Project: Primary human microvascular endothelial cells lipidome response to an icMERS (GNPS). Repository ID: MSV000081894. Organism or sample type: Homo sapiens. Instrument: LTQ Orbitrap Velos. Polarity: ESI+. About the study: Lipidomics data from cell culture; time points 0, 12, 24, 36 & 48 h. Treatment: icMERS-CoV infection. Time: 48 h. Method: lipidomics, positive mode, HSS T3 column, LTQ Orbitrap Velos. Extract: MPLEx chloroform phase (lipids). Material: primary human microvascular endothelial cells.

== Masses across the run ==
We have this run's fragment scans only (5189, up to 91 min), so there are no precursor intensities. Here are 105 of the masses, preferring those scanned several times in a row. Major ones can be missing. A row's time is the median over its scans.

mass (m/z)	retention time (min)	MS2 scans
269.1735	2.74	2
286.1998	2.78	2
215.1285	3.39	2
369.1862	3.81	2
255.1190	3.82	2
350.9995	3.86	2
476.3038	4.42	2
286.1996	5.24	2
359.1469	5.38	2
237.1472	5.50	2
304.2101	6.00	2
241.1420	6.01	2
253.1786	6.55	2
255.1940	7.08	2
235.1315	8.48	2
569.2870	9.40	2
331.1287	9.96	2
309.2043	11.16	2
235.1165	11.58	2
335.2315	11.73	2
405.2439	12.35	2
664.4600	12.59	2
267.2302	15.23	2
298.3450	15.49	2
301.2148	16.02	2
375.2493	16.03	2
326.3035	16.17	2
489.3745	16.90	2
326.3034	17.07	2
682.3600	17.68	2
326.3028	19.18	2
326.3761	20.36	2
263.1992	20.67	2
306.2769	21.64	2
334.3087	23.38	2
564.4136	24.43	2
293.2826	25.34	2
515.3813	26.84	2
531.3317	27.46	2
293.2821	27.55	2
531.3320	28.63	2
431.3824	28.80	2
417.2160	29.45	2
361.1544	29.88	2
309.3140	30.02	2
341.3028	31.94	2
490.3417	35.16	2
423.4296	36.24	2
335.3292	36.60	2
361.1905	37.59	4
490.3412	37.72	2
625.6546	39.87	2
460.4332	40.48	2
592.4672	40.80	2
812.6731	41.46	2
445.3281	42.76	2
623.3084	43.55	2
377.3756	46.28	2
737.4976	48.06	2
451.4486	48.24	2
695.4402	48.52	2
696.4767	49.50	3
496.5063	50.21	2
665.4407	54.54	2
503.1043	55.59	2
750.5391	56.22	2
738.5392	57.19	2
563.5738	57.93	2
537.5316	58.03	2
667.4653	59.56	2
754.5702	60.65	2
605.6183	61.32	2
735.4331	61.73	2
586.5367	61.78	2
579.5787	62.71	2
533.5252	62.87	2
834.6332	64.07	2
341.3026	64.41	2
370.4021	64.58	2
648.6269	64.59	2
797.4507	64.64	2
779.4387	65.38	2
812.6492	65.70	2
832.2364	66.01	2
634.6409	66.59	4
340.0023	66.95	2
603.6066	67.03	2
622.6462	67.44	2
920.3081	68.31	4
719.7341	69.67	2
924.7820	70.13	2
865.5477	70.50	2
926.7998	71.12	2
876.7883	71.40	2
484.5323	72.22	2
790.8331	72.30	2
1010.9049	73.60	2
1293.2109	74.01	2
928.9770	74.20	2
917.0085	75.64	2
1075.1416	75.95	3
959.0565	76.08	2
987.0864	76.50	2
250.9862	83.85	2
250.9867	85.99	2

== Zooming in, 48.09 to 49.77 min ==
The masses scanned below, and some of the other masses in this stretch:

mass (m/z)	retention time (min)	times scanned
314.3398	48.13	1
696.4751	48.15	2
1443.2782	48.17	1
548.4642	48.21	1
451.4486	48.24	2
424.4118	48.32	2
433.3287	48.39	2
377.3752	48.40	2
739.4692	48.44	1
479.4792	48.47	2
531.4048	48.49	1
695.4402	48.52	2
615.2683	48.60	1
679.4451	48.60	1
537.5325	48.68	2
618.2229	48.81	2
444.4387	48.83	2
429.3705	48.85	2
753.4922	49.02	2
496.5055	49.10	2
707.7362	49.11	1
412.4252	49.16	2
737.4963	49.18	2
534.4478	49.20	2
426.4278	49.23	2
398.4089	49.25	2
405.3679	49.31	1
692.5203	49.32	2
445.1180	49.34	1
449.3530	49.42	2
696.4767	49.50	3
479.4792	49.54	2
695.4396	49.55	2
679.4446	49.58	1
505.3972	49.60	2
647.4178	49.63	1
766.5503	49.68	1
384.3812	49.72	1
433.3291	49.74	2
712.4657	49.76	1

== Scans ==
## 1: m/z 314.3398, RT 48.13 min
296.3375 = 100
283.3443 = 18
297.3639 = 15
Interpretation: Tentative composition C20H44NO+.

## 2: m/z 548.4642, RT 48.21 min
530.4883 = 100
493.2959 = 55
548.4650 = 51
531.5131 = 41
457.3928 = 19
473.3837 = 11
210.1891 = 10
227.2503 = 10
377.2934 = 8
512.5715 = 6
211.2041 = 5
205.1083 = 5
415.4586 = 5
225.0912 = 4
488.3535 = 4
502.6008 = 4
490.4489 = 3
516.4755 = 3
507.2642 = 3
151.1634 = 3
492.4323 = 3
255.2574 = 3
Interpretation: Tentative composition C34H62NO4+. A better scan would help confirm this. Much of the strong signal is not assigned to this ion.

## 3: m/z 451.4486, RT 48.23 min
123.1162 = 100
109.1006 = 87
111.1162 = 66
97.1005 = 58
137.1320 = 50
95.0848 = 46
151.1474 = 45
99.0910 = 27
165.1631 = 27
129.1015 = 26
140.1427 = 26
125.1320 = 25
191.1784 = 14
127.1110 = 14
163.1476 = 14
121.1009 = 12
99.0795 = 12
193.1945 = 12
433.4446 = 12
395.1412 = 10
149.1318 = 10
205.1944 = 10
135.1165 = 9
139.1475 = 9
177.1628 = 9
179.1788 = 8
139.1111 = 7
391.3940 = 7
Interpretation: Fragments with one fitting formula: 165.1631 C12H21+, 163.1476 C12H19+, 151.1474 C11H19+, 149.1318 C11H17+, 140.1427 C9H18N+, 139.1475 C10H19+, 139.1111 C9H15O+, 137.1320 C10H17+, 135.1165 C10H15+, 125.1320 C9H17+, 123.1162 C9H15+, 121.1009 C9H13+, 111.1162 C8H15+, 109.1006 C8H13+, 99.0910 C5H11N2+, 97.1005 C7H13+, 95.0848 C7H11+.

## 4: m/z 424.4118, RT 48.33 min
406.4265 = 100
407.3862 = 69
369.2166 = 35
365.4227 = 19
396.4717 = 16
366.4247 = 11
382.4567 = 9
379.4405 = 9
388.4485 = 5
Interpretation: Tentative composition C27H54NO2+. A better scan would help confirm this. Much of the strong signal is not assigned to this ion.

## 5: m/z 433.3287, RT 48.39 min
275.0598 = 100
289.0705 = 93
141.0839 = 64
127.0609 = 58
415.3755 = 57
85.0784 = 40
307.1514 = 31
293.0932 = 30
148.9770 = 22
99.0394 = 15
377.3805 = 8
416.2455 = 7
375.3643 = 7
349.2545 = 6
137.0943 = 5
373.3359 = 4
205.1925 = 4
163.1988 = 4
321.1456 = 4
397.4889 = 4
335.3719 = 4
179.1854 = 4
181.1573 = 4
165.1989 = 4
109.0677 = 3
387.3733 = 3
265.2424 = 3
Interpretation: Composition C27H45O4+; not identified further. A better scan would help confirm this. Much of the strong signal is not assigned to this ion.

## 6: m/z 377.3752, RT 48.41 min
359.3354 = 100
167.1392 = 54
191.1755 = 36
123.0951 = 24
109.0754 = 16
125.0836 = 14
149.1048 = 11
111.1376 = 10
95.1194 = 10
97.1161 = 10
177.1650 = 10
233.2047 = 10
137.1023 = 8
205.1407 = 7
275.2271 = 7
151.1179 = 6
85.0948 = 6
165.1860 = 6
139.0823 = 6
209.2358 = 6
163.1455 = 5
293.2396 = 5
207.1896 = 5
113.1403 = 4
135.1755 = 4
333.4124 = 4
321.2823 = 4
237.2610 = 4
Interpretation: Tentative composition C26H49O+. A better scan would help confirm this. Much of the strong signal is not assigned to this ion.

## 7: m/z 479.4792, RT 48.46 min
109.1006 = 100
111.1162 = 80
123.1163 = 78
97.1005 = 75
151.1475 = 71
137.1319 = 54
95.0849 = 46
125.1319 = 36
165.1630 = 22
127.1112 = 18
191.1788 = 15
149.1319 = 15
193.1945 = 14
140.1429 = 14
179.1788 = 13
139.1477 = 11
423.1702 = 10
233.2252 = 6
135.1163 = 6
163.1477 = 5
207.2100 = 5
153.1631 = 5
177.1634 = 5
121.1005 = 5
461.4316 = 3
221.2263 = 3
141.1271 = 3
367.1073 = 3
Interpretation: Tentative composition C32H63O2+. A better scan would help confirm this. Confidence 0.76.
Peak assignments:
  95.0849 C7H11+
  97.1005 C7H13+
  109.1006 C8H13+
  111.1162 C8H15+
  121.1005 C9H13+
  123.1163 C9H15+
  125.1319 C9H17+
  127.1112 C8H15O+
  135.1163 C10H15+
  137.1319 C10H17+
  139.1477 C10H19+
  149.1319 C11H17+
  151.1475 C11H19+
  153.1631 C11H21+
  163.1477 C12H19+
  165.1630 C12H21+
  177.1634 C13H21+
  179.1788 C13H23+
  191.1788 C14H23+
  193.1945 C14H25+
  207.2100 C15H27+
  233.2252 C17H29+

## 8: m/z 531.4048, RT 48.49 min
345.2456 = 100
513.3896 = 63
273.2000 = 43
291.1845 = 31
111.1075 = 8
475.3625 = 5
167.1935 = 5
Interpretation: Tentative composition C30H59O5S+. A better scan would help confirm this.

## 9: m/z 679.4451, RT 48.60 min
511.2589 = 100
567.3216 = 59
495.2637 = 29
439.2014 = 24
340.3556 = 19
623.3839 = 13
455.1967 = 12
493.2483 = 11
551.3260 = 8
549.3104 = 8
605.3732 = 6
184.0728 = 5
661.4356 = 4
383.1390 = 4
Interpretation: Tentative composition C42H64O5P+. Confidence 0.53.
Structure candidates for C42H63O5P [M+H]+, most likely first:
  14% CC(C)(C)c1ccc(OP(=O)(Oc2ccc(C(C)(C)C)cc2C(C)(C)C)Oc2ccc(C(C)(C)CO)cc2C(C)(C)C)c(C(C)(C)C)c1 (in silico)
  86% none of these
Peak assignments:
  439.2014 C26H32O4P+
  455.1967 C26H32O5P+
  493.2483 C30H38O4P+ loss of C12H26O
  495.2637 C30H40O4P+ loss of C12H24O
  511.2589 C30H40O5P+ loss of C12H24
  549.3104 C34H46O4P+ loss of C8H18O
  551.3260 C34H48O4P+ loss of C8H16O
  567.3216 C34H48O5P+ loss of C8H16
  605.3732 C38H54O4P+ loss of C4H10O
  623.3839 C38H56O5P+ loss of C4H8
  661.4356 C42H62O4P+ loss of H2O

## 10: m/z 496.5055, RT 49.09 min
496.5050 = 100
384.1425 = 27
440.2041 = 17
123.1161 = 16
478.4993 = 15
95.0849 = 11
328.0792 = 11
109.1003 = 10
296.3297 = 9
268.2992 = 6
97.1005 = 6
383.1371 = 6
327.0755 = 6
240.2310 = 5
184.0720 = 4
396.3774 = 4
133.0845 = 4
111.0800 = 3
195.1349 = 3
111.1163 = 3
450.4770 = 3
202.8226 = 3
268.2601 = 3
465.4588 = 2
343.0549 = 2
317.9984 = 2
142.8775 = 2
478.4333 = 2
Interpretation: Fragments with one fitting formula: 123.1161 C9H15+, 111.1163 C8H15+, 111.0800 C7H11O+, 109.1003 C8H13+, 97.1005 C7H13+, 95.0849 C7H11+.

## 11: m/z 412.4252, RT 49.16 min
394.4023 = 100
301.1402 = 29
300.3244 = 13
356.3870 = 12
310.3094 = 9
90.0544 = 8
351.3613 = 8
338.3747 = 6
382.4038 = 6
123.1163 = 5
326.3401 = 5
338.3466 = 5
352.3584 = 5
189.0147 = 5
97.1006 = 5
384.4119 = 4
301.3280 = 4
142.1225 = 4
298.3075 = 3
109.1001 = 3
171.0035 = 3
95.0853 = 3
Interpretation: Fragments with one fitting formula: 123.1163 C9H15+, 90.0544 C3H8NO2+.

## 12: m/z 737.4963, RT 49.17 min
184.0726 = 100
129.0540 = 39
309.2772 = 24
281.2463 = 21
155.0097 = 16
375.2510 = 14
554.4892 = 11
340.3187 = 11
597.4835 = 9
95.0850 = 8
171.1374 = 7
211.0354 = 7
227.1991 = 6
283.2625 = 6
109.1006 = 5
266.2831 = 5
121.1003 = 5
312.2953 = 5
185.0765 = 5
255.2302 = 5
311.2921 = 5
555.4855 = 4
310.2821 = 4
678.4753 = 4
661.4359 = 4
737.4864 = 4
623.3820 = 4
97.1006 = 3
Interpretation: Fragments with one fitting formula: 171.1374 C10H19O2+, 129.0540 C6H9O3+, 121.1003 C9H13+, 109.1006 C8H13+, 95.0850 C7H11+.

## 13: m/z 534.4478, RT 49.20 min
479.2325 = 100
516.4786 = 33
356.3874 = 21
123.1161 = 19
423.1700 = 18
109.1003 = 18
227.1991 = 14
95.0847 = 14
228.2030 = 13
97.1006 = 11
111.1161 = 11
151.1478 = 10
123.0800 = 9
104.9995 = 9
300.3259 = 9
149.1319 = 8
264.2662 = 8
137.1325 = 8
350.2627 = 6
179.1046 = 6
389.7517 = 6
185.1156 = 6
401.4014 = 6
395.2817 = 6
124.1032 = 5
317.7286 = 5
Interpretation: Fragments with one fitting formula: 151.1478 C11H19+, 149.1319 C11H17+, 137.1325 C10H17+, 123.1161 C9H15+, 123.0800 C8H11O+, 111.1161 C8H15+, 109.1003 C8H13+, 97.1006 C7H13+, 95.0847 C7H11+.

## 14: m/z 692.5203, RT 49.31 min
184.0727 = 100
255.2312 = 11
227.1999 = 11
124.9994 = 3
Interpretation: C37H75NO8P+; most likely C37H74NO8P as [M+H]+. No structure assigned. Confidence 0.93.
Peak assignments:
  184.0727 C5H15NO4P+
  227.1999 C14H27O2+
  255.2312 C16H31O2+

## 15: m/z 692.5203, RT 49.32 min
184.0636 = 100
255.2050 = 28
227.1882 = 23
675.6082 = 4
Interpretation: Composition C37H75NO8P+; not identified further. A better scan would help confirm this. Confidence 0.91.

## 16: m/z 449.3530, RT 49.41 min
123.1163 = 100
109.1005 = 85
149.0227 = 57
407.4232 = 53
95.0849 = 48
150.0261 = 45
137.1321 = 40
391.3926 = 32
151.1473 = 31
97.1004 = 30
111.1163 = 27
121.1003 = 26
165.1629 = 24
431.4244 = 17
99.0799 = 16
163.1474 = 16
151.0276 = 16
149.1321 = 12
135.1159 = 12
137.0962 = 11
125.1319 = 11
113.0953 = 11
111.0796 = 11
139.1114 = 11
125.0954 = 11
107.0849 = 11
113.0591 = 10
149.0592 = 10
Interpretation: Fragments with one fitting formula: 165.1629 C12H21+, 163.1474 C12H19+, 151.1473 C11H19+, 149.1321 C11H17+, 139.1114 C9H15O+, 137.1321 C10H17+, 137.0962 C9H13O+, 135.1159 C10H15+, 125.1319 C9H17+, 125.0954 C8H13O+, 123.1163 C9H15+, 121.1003 C9H13+, 113.0591 C6H9O2+, 111.1163 C8H15+, 109.1005 C8H13+, 107.0849 C8H11+, 99.0799 C6H11O+, 97.1004 C7H13+, 95.0849 C7H11+.

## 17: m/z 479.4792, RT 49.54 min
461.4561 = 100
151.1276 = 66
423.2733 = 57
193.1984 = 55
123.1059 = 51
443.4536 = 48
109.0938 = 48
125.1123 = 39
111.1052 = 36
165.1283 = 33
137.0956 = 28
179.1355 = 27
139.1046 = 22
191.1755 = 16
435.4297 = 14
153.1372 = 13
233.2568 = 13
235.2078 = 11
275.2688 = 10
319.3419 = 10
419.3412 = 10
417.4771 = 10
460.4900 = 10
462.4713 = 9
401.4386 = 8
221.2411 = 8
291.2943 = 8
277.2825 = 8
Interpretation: Tentative composition C32H63O2+. A better scan would help confirm this. Much of the strong signal is not assigned to this ion.

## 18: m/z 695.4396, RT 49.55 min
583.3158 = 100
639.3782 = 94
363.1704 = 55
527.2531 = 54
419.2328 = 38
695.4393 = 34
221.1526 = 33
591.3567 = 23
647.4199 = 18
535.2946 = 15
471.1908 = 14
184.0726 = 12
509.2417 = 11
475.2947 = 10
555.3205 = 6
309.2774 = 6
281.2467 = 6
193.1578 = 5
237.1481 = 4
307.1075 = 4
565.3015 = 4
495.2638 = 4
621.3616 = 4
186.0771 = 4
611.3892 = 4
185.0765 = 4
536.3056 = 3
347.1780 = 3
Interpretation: Mass differences fit C4H8 to 639.3782. Candidate ion formulas, none certain: C42H64O6P+, score 0.27.

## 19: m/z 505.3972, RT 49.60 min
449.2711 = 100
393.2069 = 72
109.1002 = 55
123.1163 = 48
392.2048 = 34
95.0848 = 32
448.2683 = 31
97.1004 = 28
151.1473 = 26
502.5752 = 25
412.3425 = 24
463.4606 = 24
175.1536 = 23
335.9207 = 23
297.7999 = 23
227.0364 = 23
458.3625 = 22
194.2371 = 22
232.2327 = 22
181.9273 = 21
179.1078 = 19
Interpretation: Tentative composition C30H53N2O4+. A better scan would help confirm this.

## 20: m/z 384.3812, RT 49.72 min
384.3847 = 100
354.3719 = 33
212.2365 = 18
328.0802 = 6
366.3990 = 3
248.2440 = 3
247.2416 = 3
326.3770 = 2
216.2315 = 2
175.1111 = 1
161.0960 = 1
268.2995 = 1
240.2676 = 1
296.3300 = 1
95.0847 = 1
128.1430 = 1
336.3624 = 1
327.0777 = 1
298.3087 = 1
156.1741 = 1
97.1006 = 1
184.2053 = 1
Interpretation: Mass differences fit CH2O to 354.3719. Candidate ion formulas, none certain: C24H50NO2+, score 0.72. If right, neutral C24H49NO2, [M+H]+. Assuming C24H50NO2+: peaks explained: 354.3719 C23H48NO+, 326.3770 C22H48N+, 296.3300 C20H42N+, 268.2995 C18H38N+, 240.2676 C16H34N+, 216.2315 C13H30NO+, 212.2365 C14H30N+.

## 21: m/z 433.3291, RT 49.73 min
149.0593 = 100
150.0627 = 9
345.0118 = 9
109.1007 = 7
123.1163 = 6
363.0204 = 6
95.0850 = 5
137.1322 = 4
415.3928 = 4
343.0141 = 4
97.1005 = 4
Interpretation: Tentative composition C27H45O4+. Confidence 0.51.
Peak assignments:
  95.0850 C7H11+
  109.1007 C8H13+
  123.1163 C9H15+
  137.1322 C10H17+
  149.0593 C9H9O2+

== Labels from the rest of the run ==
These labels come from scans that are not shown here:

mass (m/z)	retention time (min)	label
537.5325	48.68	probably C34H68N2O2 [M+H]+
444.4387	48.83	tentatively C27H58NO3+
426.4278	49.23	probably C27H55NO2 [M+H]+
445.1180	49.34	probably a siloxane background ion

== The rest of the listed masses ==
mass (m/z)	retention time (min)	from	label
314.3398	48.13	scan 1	tentatively C20H44NO+
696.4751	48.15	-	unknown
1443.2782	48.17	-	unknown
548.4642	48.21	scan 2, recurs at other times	tentatively C34H62NO4+ (the spectrum may be mixed) (perhaps background, or a peak's tail)
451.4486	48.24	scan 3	unknown
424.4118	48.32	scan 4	tentatively C27H54NO2+ (the spectrum may be mixed)
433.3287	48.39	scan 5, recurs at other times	probably C27H45O4+ (the spectrum may be mixed) (perhaps background, or a peak's tail)
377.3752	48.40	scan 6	tentatively C26H49O+ (the spectrum may be mixed)
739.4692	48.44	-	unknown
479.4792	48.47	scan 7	tentatively C32H63O2+
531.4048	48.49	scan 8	tentatively C30H59O5S+
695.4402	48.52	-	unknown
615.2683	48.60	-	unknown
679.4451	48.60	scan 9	tentatively C42H64O5P+
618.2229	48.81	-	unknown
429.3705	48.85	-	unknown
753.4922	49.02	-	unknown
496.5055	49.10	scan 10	unknown
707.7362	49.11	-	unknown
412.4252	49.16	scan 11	unknown
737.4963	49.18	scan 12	unknown
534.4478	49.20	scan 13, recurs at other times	unknown (perhaps background, or a peak's tail)
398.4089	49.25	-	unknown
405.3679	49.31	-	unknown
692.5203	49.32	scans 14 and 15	probably C37H74NO8P [M+H]+
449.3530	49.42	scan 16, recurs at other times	unknown (perhaps background, or a peak's tail)
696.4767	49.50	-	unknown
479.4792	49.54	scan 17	tentatively C32H63O2+ (the spectrum may be mixed)
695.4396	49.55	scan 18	unknown
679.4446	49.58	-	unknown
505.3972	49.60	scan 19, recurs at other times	tentatively C30H53N2O4+ (perhaps background, or a peak's tail)
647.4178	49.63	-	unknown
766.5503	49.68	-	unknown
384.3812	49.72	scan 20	unknown
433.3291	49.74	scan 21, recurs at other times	tentatively C27H45O4+ (perhaps background, or a peak's tail)
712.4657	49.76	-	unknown